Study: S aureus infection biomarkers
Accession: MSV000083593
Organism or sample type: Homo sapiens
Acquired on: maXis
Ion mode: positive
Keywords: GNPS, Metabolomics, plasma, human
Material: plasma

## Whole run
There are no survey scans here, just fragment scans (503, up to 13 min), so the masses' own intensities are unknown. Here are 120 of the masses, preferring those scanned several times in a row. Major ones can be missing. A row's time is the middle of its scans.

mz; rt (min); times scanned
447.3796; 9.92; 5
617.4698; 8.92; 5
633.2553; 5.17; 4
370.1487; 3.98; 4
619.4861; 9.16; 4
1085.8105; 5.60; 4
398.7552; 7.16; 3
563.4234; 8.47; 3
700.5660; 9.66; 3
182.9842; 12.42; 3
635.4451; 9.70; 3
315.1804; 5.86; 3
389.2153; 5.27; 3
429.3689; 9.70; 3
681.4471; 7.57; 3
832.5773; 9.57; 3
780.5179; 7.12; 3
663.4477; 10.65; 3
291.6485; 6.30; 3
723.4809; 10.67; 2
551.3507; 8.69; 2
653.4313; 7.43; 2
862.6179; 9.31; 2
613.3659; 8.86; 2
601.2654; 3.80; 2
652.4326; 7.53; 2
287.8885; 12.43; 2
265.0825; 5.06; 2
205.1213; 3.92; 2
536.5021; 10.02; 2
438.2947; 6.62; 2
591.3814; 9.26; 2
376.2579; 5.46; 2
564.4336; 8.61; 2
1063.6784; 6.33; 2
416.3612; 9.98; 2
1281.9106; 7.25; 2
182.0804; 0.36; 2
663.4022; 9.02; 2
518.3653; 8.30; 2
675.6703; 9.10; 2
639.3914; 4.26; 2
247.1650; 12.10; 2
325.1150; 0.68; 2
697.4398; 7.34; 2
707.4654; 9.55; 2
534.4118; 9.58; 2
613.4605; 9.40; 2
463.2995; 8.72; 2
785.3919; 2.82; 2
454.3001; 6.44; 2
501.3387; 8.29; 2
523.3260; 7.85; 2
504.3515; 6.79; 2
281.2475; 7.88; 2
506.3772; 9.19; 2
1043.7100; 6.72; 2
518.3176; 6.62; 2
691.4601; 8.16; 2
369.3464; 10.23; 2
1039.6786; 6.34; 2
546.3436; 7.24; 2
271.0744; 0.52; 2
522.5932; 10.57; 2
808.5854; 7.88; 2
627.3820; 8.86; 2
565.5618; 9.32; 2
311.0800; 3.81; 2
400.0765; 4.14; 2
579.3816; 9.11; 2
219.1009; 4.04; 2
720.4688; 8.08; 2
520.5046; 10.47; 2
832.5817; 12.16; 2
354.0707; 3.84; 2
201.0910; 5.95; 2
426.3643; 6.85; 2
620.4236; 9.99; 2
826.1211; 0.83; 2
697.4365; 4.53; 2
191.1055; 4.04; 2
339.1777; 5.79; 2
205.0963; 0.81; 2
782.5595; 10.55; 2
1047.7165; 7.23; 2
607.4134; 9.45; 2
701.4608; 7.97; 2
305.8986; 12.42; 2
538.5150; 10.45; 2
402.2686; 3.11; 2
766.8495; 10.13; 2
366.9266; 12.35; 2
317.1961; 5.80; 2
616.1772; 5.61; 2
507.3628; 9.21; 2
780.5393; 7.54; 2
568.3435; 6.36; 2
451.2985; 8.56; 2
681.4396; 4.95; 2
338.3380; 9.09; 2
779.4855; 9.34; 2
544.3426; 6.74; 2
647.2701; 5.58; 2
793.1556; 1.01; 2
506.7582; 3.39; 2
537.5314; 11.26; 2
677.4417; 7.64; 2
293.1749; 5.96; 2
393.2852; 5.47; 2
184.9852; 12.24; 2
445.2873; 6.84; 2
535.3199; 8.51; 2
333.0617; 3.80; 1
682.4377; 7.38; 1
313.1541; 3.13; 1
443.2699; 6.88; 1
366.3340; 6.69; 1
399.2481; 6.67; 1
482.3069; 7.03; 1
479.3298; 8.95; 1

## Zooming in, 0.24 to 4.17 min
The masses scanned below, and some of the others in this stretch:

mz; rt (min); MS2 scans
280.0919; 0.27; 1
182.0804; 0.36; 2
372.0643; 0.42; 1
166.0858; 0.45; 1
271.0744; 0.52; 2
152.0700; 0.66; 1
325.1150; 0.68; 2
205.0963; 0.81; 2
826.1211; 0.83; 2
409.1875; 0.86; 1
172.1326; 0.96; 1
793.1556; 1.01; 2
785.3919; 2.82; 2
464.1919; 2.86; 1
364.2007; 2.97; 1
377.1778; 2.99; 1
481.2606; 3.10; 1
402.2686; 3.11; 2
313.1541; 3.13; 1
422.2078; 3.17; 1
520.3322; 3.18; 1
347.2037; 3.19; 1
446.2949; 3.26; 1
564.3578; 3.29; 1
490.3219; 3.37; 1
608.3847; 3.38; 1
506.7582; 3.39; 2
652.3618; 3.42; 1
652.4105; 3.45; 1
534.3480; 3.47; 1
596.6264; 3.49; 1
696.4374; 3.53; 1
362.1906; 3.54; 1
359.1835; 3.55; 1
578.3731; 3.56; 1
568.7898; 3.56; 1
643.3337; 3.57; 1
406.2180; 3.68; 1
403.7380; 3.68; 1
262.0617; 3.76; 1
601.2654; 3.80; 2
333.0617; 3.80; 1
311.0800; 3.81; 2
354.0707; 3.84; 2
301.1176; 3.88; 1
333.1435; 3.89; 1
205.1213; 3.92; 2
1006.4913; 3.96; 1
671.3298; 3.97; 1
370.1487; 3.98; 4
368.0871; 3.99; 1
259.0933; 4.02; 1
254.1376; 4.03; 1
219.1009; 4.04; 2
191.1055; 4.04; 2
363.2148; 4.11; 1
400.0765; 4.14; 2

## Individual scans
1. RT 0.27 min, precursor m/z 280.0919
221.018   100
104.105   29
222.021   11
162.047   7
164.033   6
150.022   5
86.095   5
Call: Likely Glycero-3-phosphocholine, C[N+](C)(C)CCOP(=O)([O-])OCC(O)CO (C8H20NO6P, [M+Na]+). Likely class: Glycerophospholipids.
Assigned peaks:
  m/z 86.095 C5H12N+ (C3H8NaO6P lost)
  m/z 221.018 C5H11NaO6P+ from *CCOP(=O)([O-])OCC(O)CO
Candidates for C8H20NO6P [M+Na]+, with the chance of each:
  0.84 Glycero-3-phosphocholine, C[N+](C)(C)CCOP(=O)([O-])OCC(O)CO
  0.03 beta-glycerylphosphocholine, C[N+](C)(C)CCOP(=O)([O-])OC(CO)CO
  0.13 something else

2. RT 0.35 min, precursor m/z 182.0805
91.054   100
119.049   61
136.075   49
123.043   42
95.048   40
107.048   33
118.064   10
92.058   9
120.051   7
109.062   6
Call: C9H11NO3, seen as [M+H]+. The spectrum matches Tyrosine, NC(Cc1ccc(O)cc1)C(=O)O (MSI level 2).
Assigned peaks:
  m/z 91.054 C7H7+ benzyl/tropylium
  m/z 95.048 C6H7O+ from *c1ccc(O)cc1
  m/z 107.048 C7H7O+ hydroxybenzyl
  m/z 119.049 C8H7O+ (CH5NO2 lost)
  m/z 123.043 C7H7O2+ (C2H5NO lost)
  m/z 136.075 C8H10NO+ tyrosine immonium

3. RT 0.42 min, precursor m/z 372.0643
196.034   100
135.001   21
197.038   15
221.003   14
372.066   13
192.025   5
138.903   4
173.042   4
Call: Candidate ion formulas, none certain: C17H14N3O5S+ 0.56. Top candidate: [M+H]+ of C17H13N3O5S.

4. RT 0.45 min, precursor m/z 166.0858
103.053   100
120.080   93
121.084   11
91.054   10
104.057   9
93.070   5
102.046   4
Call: [M+H]+ of C9H11NO2; best candidate, uncertain: Phenylalanine, NC(Cc1ccccc1)C(=O)O.
Assigned peaks:
  m/z 91.054 C7H7+ (C2H5NO2 lost)
  m/z 93.070 C7H9+ (C2H3NO2 lost)
  m/z 103.053 C8H7+ (CH5NO2 lost)
  m/z 120.080 C8H10N+ (CH2O2 lost)
Candidates for C9H11NO2 [M+H]+, with the chance of each:
  0.67 Phenylalanine, NC(Cc1ccccc1)C(=O)O
  0.33 something else

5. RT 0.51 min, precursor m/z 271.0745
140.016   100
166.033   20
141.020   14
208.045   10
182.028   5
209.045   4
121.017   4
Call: Likely 3-(Cystein-S-yl)paracetamol, CC(=O)Nc1ccc(O)c(SCC(N)C(=O)O)c1 (C11H14N2O4S, [M+H]+).
Assigned peaks:
  m/z 140.016 C6H6NOS+ (C5H9NO3 lost)
  m/z 166.033 C8H8NOS+ (C3H7NO3 lost)
  m/z 182.028 C8H8NO2S+ from *Sc1cc(NC(C)=O)ccc1O
Candidates for C11H14N2O4S [M+H]+, with the chance of each:
  0.74 3-(Cystein-S-yl)paracetamol, CC(=O)Nc1ccc(O)c(SCC(N)C(=O)O)c1
  0.26 something else

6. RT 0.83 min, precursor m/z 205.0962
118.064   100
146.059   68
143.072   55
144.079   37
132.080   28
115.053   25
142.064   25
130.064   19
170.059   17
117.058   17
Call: C11H12N2O2, seen as [M+H]+. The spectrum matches Tryptophan, c12ccccc1[nH]cc2CC(N)C(=O)O (MSI level 2).
Assigned peaks:
  m/z 115.053 C9H7+ (C2H6N2O2 lost)
  m/z 118.064 C8H8N+ from *c1c[nH]c2ccccc12
  m/z 130.064 C9H8N+ indolylmethyl (quinolinium)
  m/z 132.080 C9H10N+ from *Cc1c[nH]c2ccccc12
  m/z 142.064 C10H8N+ (CH5NO2 lost)
  m/z 144.079 C10H10N+ (CH3NO2 lost)
  m/z 146.059 C9H8NO+ (C2H5NO lost)
  m/z 170.059 C11H8NO+ (H2O + NH3 lost)

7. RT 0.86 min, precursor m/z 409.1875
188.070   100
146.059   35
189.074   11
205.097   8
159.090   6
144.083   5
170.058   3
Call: The ion is C22H25N4O4+. Likely class: Indoles and derivatives.
Assigned peaks:
  m/z 146.059 C9H8NO+
  m/z 159.090 C10H11N2+
  m/z 188.070 C11H10NO2+
  m/z 205.097 C11H13N2O2+

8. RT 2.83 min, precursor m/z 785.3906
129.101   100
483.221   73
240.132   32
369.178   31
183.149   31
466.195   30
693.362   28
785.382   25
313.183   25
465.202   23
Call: Not annotated.

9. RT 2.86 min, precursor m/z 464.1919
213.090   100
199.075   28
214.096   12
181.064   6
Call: No annotation.

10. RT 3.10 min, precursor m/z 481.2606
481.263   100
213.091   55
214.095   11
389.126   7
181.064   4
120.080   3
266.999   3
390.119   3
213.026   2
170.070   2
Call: Likely decaethylene glycol, OCCOCCOCCOCCOCCOCCOCCOCCOCCOCCO (C20H42O11, [M+Na]+). Another ion of the same compound would help confirm this.
Assigned peaks:
  m/z 181.064 C13H9O+
  m/z 213.091 C14H13O2+
  m/z 481.263 C20H42NaO11+ precursor

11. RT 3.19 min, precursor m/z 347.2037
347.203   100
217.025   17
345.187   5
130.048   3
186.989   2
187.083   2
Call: Ion formula probably C20H28NO4+. What was isolated is the M+1 isotope of that ion.

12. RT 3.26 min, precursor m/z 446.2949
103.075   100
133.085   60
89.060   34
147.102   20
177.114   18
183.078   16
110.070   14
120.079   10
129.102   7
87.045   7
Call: Ion formula probably C19H44NO10+.
Assigned peaks:
  m/z 87.045 C4H7O2+
  m/z 89.060 C4H9O2+
  m/z 103.075 C5H11O2+
  m/z 133.085 C6H13O3+
  m/z 147.102 C7H15O3+
  m/z 183.078 C13H11O+
Candidates for C19H40O10 [M+NH4]+, with the chance of each:
  0.43 nonaethylene glycol monomethyl ether, COCCOCCOCCOCCOCCOCCOCCOCCOCCO
  0.57 something else

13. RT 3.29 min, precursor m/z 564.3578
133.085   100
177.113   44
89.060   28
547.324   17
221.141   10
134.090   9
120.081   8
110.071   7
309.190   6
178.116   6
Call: C24H50O13, [M+NH4]+: dodecaethylene glycol or an isomer (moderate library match). OCCOCCOCCOCCOCCOCCOCCOCCOCCOCCOCCOCCO.
Assigned peaks:
  m/z 89.060 C4H9O2+
  m/z 133.085 C6H13O3+
  m/z 177.113 C8H17O4+
  m/z 309.190 C14H29O7+

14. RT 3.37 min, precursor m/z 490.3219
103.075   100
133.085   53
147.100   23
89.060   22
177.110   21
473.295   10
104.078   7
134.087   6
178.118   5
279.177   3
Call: Likely COCCOCCOCCOCCOCCOCCOCCOCCOCCOCCO (C21H44O11, [M+NH4]+). Likely class: Organooxygen compounds.
Assigned peaks:
  m/z 89.060 C4H9O2+
  m/z 103.075 C5H11O2+ from *CCOCCOC
  m/z 133.085 C6H13O3+
  m/z 147.100 C7H15O3+ from *CCOCCOCCOC
  m/z 177.110 C8H17O4+
  m/z 473.295 C21H45O11+ (NH3 lost)
Candidates for C21H44O11 [M+NH4]+, with the chance of each:
  0.74 COCCOCCOCCOCCOCCOCCOCCOCCOCCOCCO
  0.26 something else

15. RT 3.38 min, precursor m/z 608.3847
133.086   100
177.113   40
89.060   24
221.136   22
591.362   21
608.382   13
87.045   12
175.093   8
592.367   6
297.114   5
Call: Formula C26H54O14, ion [M+NH4]+. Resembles HO-PEG13-OH (OCCOCCOCCOCCOCCOCCOCCOCCOCCOCCOCCOCCOCCO) but not peak for peak; possibly an isomer.
Assigned peaks:
  m/z 89.060 C4H9O2+
  m/z 133.086 C6H13O3+
  m/z 177.113 C8H17O4+
  m/z 221.136 C10H21O5+
  m/z 608.382 C26H58NO14+ precursor

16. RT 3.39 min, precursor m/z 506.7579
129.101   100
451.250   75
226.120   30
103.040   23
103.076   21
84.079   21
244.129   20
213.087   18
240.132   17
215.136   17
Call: Low-mass fragments fit 103.076 C5H11O2+, 84.079 C5H10N+.

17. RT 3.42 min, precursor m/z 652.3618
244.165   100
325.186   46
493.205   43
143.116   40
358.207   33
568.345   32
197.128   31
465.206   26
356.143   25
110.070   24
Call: No annotation.

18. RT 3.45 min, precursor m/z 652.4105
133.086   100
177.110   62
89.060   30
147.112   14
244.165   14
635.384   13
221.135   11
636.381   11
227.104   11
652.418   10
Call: Likely HO-PEG14-OH, OCCOCCOCCOCCOCCOCCOCCOCCOCCOCCOCCOCCOCCOCCO (C28H58O15, [M+NH4]+).
Assigned peaks:
  m/z 89.060 C4H9O2+ from *CCOCCO
  m/z 133.086 C6H13O3+ from *CCOCCOCCO
  m/z 177.110 C8H17O4+ from *CCOCCOCCOCCO
  m/z 227.104 C15H15O2+
  m/z 635.384 C28H59O15+ (NH3 lost)
  m/z 636.381 C27H58NO15+ (CH4 lost)
Candidates for C28H58O15 [M+NH4]+, with the chance of each:
  0.85 HO-PEG14-OH, OCCOCCOCCOCCOCCOCCOCCOCCOCCOCCOCCOCCOCCOCCO
  0.15 something else

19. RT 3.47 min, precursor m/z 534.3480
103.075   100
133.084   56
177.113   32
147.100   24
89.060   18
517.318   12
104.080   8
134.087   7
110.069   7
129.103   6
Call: Ion formula probably C23H52NO12+. The call may need more than this one scan.
Assigned peaks:
  m/z 89.060 C4H9O2+
  m/z 103.075 C5H11O2+
  m/z 133.084 C6H13O3+
  m/z 147.100 C7H15O3+
  m/z 517.318 C23H49O12+ (NH3 lost)

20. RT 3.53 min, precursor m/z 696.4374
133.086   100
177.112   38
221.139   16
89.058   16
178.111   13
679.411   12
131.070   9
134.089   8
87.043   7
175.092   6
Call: Likely HO-PEG15-OH, OCCOCCOCCOCCOCCOCCOCCOCCOCCOCCOCCOCCOCCOCCOCCO (C30H62O16, [M+NH4]+).
Assigned peaks:
  m/z 87.043 C4H7O2+
  m/z 89.058 C4H9O2+ from *CCOCCO
  m/z 131.070 C6H11O3+
  m/z 133.086 C6H13O3+ from *CCOCCOCCO
  m/z 177.112 C8H17O4+ from *CCOCCOCCOCCO
  m/z 221.139 C10H21O5+ from *CCOCCOCCOCCOCCO
  m/z 679.411 C30H63O16+ (NH3 lost)
Candidates for C30H62O16 [M+NH4]+, with the chance of each:
  0.70 HO-PEG15-OH, OCCOCCOCCOCCOCCOCCOCCOCCOCCOCCOCCOCCOCCOCCOCCO
  0.30 something else

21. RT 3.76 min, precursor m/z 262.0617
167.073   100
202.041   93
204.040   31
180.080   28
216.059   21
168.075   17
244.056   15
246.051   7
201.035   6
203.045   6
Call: [M+H]+ of C14H12ClNO2; best candidate, uncertain: 3-(4-chlorophenyl)-3-pyridin-2-ylpropanoic acid, O=C(O)CC(c1ccc(Cl)cc1)c1ccccn1.
Assigned peaks:
  m/z 180.080 C13H10N+ (CH3ClO2 lost)
  m/z 202.041 C12H9ClN+ (C2H4O2 lost)
Candidates for C14H12ClNO2 [M+H]+, with the chance of each:
  0.57 3-(4-chlorophenyl)-3-pyridin-2-ylpropanoic acid, O=C(O)CC(c1ccc(Cl)cc1)c1ccccn1
  0.43 something else

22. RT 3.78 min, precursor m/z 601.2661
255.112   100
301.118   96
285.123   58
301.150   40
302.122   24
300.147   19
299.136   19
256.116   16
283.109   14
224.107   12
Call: C33H37N4O7+; most likely C33H36N4O7 as [M+H]+. No structure assigned.
Assigned peaks:
  m/z 224.107 C15H14NO+
  m/z 255.112 C15H15N2O2+
  m/z 285.123 C16H17N2O3+
  m/z 300.147 C20H18N3+
  m/z 301.118 C16H17N2O4+

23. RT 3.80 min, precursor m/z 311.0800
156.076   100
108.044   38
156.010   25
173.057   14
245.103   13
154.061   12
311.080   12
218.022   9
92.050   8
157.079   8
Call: Likely Sulfadimethoxine, COc1cc(NS(=O)(=O)c2ccc(N)cc2)nc(OC)n1 (C12H14N4O4S, [M+H]+).
Assigned peaks:
  m/z 92.050 C6H6N+ from *c1ccc(N)cc1
  m/z 108.044 C6H6NO+
  m/z 154.061 C6H8N3O2+ from *Nc1cc(OC)nc(OC)n1
  m/z 156.010 C6H6NO2S+ from *S(=O)(=O)c1ccc(N)cc1
  m/z 156.076 C6H10N3O2+ from *Nc1cc(OC)nc(OC)n1
  m/z 218.022 C6H8N3O4S+ from *S(=O)(=O)Nc1cc(OC)nc(OC)n1
  m/z 245.103 C12H13N4O2+ (H2O2S lost)
  m/z 311.080 C12H15N4O4S+ precursor
Candidates for C12H14N4O4S [M+H]+, with the chance of each:
  0.79 Sulfadimethoxine, COc1cc(NS(=O)(=O)c2ccc(N)cc2)nc(OC)n1
  0.09 sulphamoprine, COc1cc(OC)nc(NS(=O)(=O)c2ccc(N)cc2)n1
  0.05 Sulfadoxine, COc1ncnc(NS(=O)(=O)c2ccc(N)cc2)c1OC
  0.07 something else

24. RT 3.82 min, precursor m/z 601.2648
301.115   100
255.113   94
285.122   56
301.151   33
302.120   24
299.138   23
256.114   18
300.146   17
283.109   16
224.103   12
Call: C33H37N4O7+; most likely C33H36N4O7 as [M+H]+. No structure assigned.
Assigned peaks:
  m/z 224.103 C10H14N3O3+
  m/z 255.113 C15H15N2O2+
  m/z 285.122 C16H17N2O3+
  m/z 299.138 C17H19N2O3+

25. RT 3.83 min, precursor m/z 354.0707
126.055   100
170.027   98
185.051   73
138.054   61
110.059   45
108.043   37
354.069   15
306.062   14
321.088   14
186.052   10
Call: Likely 4'-O-Demethyl pantoprazole sulfide, COc1c(CSc2nc3ccc(OC(F)F)cc3[nH]2)[nH]ccc1=O (C15H13F2N3O3S, [M+H]+). Likely class: Benzimidazoles.
Assigned peaks:
  m/z 108.043 C6H6NO+
  m/z 110.059 C6H8NO+
  m/z 354.069 C15H14F2N3O3S+ precursor
Candidates for C15H13F2N3O3S [M+H]+, with the chance of each:
  0.83 4'-O-Demethyl pantoprazole sulfide, COc1c(CSc2nc3ccc(OC(F)F)cc3[nH]2)[nH]ccc1=O
  0.17 something else

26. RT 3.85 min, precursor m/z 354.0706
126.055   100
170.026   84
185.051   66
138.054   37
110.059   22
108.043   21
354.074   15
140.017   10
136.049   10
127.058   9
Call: Level 3: C15H13F2N3O3S | [M+H]+ | 4'-O-Demethyl pantoprazole sulfide or isomer | c1(CSc2nc3ccc(OC(F)F)cc3[nH]2)[nH]ccc(=O)c1OC.
Assigned peaks:
  m/z 110.059 C6H8NO+
  m/z 354.074 C15H14F2N3O3S+ precursor

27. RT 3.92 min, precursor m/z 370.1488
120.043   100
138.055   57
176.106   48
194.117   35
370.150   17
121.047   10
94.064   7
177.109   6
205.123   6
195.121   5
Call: C17H24NO8+; most likely C17H23NO8 as [M+H]+. No structure assigned.
Assigned peaks:
  m/z 94.064 C6H8N+
  m/z 120.043 C7H6NO+
  m/z 138.055 C7H8NO2+
  m/z 176.106 C11H14NO+ (C6H10O7 lost)
  m/z 194.117 C11H16NO2+ (C6H8O6 lost)
  m/z 205.123 C13H17O2+ (C4H7NO6 lost)
  m/z 370.150 C17H24NO8+ precursor
Candidates for C17H23NO8 [M+H]+, with the chance of each:
  0.14 CCCCNc1ccc(C(=O)OC2OC(C(=O)O)C(O)C(O)C2O)cc1 (in silico)
  0.03 CCCCN(C(=O)OC1OC(C(=O)O)C(O)C(O)C1O)c1ccccc1 (in silico)
  0.83 something else

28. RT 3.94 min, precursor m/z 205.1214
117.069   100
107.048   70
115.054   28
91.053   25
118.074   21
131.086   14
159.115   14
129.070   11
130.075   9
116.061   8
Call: The ion is C13H17O2+.
Assigned peaks:
  m/z 91.053 C7H7+ (C6H10O2 lost)
  m/z 107.048 C7H7O+ (C6H10O lost)
  m/z 115.054 C9H7+ (C4H10O2 lost)
  m/z 117.069 C9H9+ (C4H8O2 lost)
  m/z 129.070 C10H9+ (C3H8O2 lost)
  m/z 131.086 C10H11+ (C3H6O2 lost)
  m/z 159.115 C12H15+ (CH2O2 lost)

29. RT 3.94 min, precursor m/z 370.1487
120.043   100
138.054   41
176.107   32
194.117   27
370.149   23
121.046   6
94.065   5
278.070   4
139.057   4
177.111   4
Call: C17H24NO8+; most likely C17H23NO8 as [M+H]+. No structure assigned.
Assigned peaks:
  m/z 94.065 C6H8N+
  m/z 120.043 C7H6NO+
  m/z 138.054 C7H8NO2+
  m/z 176.107 C11H14NO+ (C6H10O7 lost)
  m/z 194.117 C11H16NO2+ (C6H8O6 lost)
  m/z 370.149 C17H24NO8+ precursor
Candidates for C17H23NO8 [M+H]+, with the chance of each:
  0.14 CCCCNc1ccc(C(=O)OC2OC(C(=O)O)C(O)C(O)C2O)cc1 (in silico)
  0.03 CCCCN(C(=O)OC1OC(C(=O)O)C(O)C(O)C1O)c1ccccc1 (in silico)
  0.83 something else

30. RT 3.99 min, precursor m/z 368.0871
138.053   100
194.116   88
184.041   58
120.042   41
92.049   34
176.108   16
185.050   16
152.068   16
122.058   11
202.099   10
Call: [M+H]+ of C16H15F2N3O3S; best candidate, uncertain: Pantoprazole sulfide, COc1ccnc(CSc2nc3ccc(OC(F)F)cc3[nH]2)c1OC.
Assigned peaks:
  m/z 122.058 C7H8NO+
  m/z 138.053 C7H8NO2+
  m/z 152.068 C8H10NO2+
Candidates for C16H15F2N3O3S [M+H]+, with the chance of each:
  0.70 Pantoprazole sulfide, COc1ccnc(CSc2nc3ccc(OC(F)F)cc3[nH]2)c1OC
  0.30 something else

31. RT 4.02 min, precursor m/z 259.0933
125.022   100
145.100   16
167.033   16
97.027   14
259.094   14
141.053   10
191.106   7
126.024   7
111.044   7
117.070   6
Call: Ion formula probably C13H16NaO4+. Another ion of the same compound would help confirm this.
Assigned peaks:
  m/z 111.044 C6H7O2+ (C7H9NaO2 lost)
  m/z 117.070 C9H9+ (C4H7NaO4 lost)
  m/z 145.100 C11H13+ (C2H3NaO4 lost)
  m/z 167.033 C8H7O4+ (C5H9Na lost)
  m/z 191.106 C12H15O2+ (CHNaO2 lost)
  m/z 259.094 C13H16NaO4+ precursor

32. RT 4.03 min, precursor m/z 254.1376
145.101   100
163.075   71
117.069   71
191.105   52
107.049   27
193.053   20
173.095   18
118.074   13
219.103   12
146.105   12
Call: Likely Ibuprofen carboxy acid, CC(Cc1ccc(C(C)C(=O)O)cc1)C(=O)O (C13H16O4, [M+NH4]+).
Assigned peaks:
  m/z 107.049 C7H7O+ (C6H13NO3 lost)
  m/z 117.069 C9H9+ (C4H11NO4 lost)
  m/z 145.101 C11H13+ (C2H7NO4 lost)
  m/z 163.075 C10H11O2+ (C3H9NO2 lost)
  m/z 173.095 C12H13O+
  m/z 191.105 C12H15O2+ (CH5NO2 lost)
Candidates for C13H16O4 [M+NH4]+, with the chance of each:
  0.84 Ibuprofen carboxy acid, CC(Cc1ccc(C(C)C(=O)O)cc1)C(=O)O
  0.04 2-[3-(1-carboxyethyl)-5-methylphenyl]propanoic acid, Cc1cc(C(C)C(=O)O)cc(C(C)C(=O)O)c1
  0.12 something else

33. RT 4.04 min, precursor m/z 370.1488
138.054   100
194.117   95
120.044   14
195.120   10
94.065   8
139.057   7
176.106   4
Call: C17H24NO8+; most likely C17H23NO8 as [M+H]+. No structure assigned.
Assigned peaks:
  m/z 94.065 C6H8N+
  m/z 120.044 C7H6NO+
  m/z 138.054 C7H8NO2+
  m/z 176.106 C11H14NO+ (C6H10O7 lost)
  m/z 194.117 C11H16NO2+ (C6H8O6 lost)
Candidates for C17H23NO8 [M+H]+, with the chance of each:
  0.14 CCCCNc1ccc(C(=O)OC2OC(C(=O)O)C(O)C(O)C2O)cc1 (in silico)
  0.03 CCCCN(C(=O)OC1OC(C(=O)O)C(O)C(O)C1O)c1ccccc1 (in silico)
  0.83 something else

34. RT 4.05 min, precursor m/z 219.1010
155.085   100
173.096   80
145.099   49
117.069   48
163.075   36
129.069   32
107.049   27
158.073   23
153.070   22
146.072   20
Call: Comes out with scan 32, and together they fit one molecule, C13H16O4, as [M+NH4]+ there and [M+H-H2O]+ here. That would make the ion C13H15O3+.
Assigned peaks:
  m/z 107.049 C7H7O+ (C6H8O2 lost)
  m/z 117.069 C9H9+ (C4H6O3 lost)
  m/z 129.069 C10H9+ (C3H6O3 lost)
  m/z 145.099 C11H13+ (C2H2O3 lost)
  m/z 153.070 C12H9+
  m/z 155.085 C12H11+ (CH2O2 + H2O lost)
  m/z 163.075 C10H11O2+ (C3H4O lost)
  m/z 173.096 C12H13O+ (CH2O2 lost)

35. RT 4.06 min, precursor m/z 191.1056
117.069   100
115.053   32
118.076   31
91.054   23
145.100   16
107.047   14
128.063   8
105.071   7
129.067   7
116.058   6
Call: The ion is C12H15O2+.
Assigned peaks:
  m/z 91.054 C7H7+ (C5H8O2 lost)
  m/z 105.071 C8H9+ (C4H6O2 lost)
  m/z 107.047 C7H7O+ (C5H8O lost)
  m/z 115.053 C9H7+ (C3H8O2 lost)
  m/z 117.069 C9H9+ (C3H6O2 lost)
  m/z 145.100 C11H13+ (CH2O2 lost)

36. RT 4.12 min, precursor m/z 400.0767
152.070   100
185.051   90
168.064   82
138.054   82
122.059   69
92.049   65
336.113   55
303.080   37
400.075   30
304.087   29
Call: Likely COc1ccnc(CS(=O)(=O)c2nc3ccc(OC(F)F)cc3[nH]2)c1OC (C16H15F2N3O5S, [M+H]+). Likely class: Benzimidazoles.
Assigned peaks:
  m/z 336.113 C16H16F2N3O3+ (O2S lost)
  m/z 400.075 C16H16F2N3O5S+ precursor
Candidates for C16H15F2N3O5S [M+H]+, with the chance of each:
  0.80 COc1ccnc(CS(=O)(=O)c2nc3ccc(OC(F)F)cc3[nH]2)c1OC
  0.20 something else

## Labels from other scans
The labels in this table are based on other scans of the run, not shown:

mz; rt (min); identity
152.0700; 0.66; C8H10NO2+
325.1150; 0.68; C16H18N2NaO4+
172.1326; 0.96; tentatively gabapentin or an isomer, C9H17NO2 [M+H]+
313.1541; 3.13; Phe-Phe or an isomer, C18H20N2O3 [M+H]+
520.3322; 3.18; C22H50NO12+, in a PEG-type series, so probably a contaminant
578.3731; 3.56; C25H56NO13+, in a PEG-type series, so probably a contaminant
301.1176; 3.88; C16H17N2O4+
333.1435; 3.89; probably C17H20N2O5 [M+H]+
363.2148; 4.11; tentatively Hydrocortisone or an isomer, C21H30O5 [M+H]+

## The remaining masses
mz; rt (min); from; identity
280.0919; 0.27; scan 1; likely Glycero-3-phosphocholine, C8H20NO6P [M+Na]+
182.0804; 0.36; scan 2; putatively Tyrosine, C9H11NO3 [M+H]+
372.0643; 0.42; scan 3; unknown
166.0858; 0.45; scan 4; tentatively Phenylalanine, C9H11NO2 [M+H]+
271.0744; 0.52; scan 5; likely 3-(Cystein-S-yl)paracetamol, C11H14N2O4S [M+H]+
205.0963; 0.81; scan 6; putatively Tryptophan, C11H12N2O2 [M+H]+
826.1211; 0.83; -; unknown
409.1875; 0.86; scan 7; C22H25N4O4+
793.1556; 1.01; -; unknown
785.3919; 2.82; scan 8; unknown
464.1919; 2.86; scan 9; unknown
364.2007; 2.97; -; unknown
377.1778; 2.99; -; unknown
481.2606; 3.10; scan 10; likely decaethylene glycol, C20H42O11 [M+Na]+, usually a lab contaminant
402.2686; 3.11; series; likely a PEG-type polymer or detergent, in a series with steps of C2H4O
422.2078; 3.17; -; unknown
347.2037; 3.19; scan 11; perhaps an isotope peak of C20H28NO4+
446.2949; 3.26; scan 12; tentatively C19H44NO10+, in a PEG-type series, so probably a contaminant
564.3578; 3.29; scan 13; tentatively dodecaethylene glycol or an isomer, C24H50O13 [M+NH4]+, usually a lab contaminant
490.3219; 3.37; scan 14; likely COCCOCCOCCOCCOCCOCCOCCOCCOCCOCCO, C21H44O11 [M+NH4]+, usually a lab contaminant
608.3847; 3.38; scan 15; tentatively HO-PEG13-OH or an isomer, C26H54O14 [M+NH4]+, usually a lab contaminant
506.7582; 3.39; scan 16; unknown
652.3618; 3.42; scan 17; unknown
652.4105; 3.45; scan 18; likely HO-PEG14-OH, C28H58O15 [M+NH4]+, usually a lab contaminant
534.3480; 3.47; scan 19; tentatively C23H52NO12+, in a PEG-type series, so probably a contaminant
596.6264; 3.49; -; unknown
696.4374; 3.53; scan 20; likely HO-PEG15-OH, C30H62O16 [M+NH4]+, usually a lab contaminant
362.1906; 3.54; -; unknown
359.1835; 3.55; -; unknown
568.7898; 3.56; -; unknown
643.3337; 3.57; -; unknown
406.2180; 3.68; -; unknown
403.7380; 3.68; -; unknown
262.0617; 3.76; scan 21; tentatively 3-(4-chlorophenyl)-3-pyridin-2-ylpropanoic acid, C14H12ClNO2 [M+H]+
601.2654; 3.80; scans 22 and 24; probably C33H36N4O7 [M+H]+
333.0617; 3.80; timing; probably [M+Na]+ of the molecule that gives 311.0800 (likely Sulfadimethoxine), often an added standard
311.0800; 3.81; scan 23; likely Sulfadimethoxine, C12H14N4O4S [M+H]+, often an added standard
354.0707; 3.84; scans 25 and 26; likely 4'-O-Demethyl pantoprazole sulfide, C15H13F2N3O3S [M+H]+
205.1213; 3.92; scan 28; C13H17O2+
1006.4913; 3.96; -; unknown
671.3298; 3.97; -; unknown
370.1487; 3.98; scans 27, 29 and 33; probably C17H23NO8 [M+H]+
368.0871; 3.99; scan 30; tentatively Pantoprazole sulfide, C16H15F2N3O3S [M+H]+
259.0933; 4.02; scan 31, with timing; probably [M+Na]+ of the molecule that gives 254.1376 (likely Ibuprofen carboxy acid)
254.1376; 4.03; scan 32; likely Ibuprofen carboxy acid, C13H16O4 [M+NH4]+
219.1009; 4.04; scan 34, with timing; probably [M+H-H2O]+ of the molecule that gives 254.1376 (likely Ibuprofen carboxy acid)
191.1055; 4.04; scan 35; C12H15O2+
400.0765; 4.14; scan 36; likely COc1ccnc(CS(=O)(=O)c2nc3ccc(OC(F)F)cc3[nH]2)c1OC, C16H15F2N3O5S [M+H]+

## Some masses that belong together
- At 3.81 min, 2 masses probably come from one molecule, likely Sulfadimethoxine (C12H14N4O4S), often an added standard: 311.0800 [M+H]+ and 333.0617 [M+Na]+.
- At 4.03 min, 3 masses probably come from one molecule, likely Ibuprofen carboxy acid (C13H16O4): 254.1376 [M+NH4]+, 259.0933 [M+Na]+ and 219.1009 [M+H-H2O]+.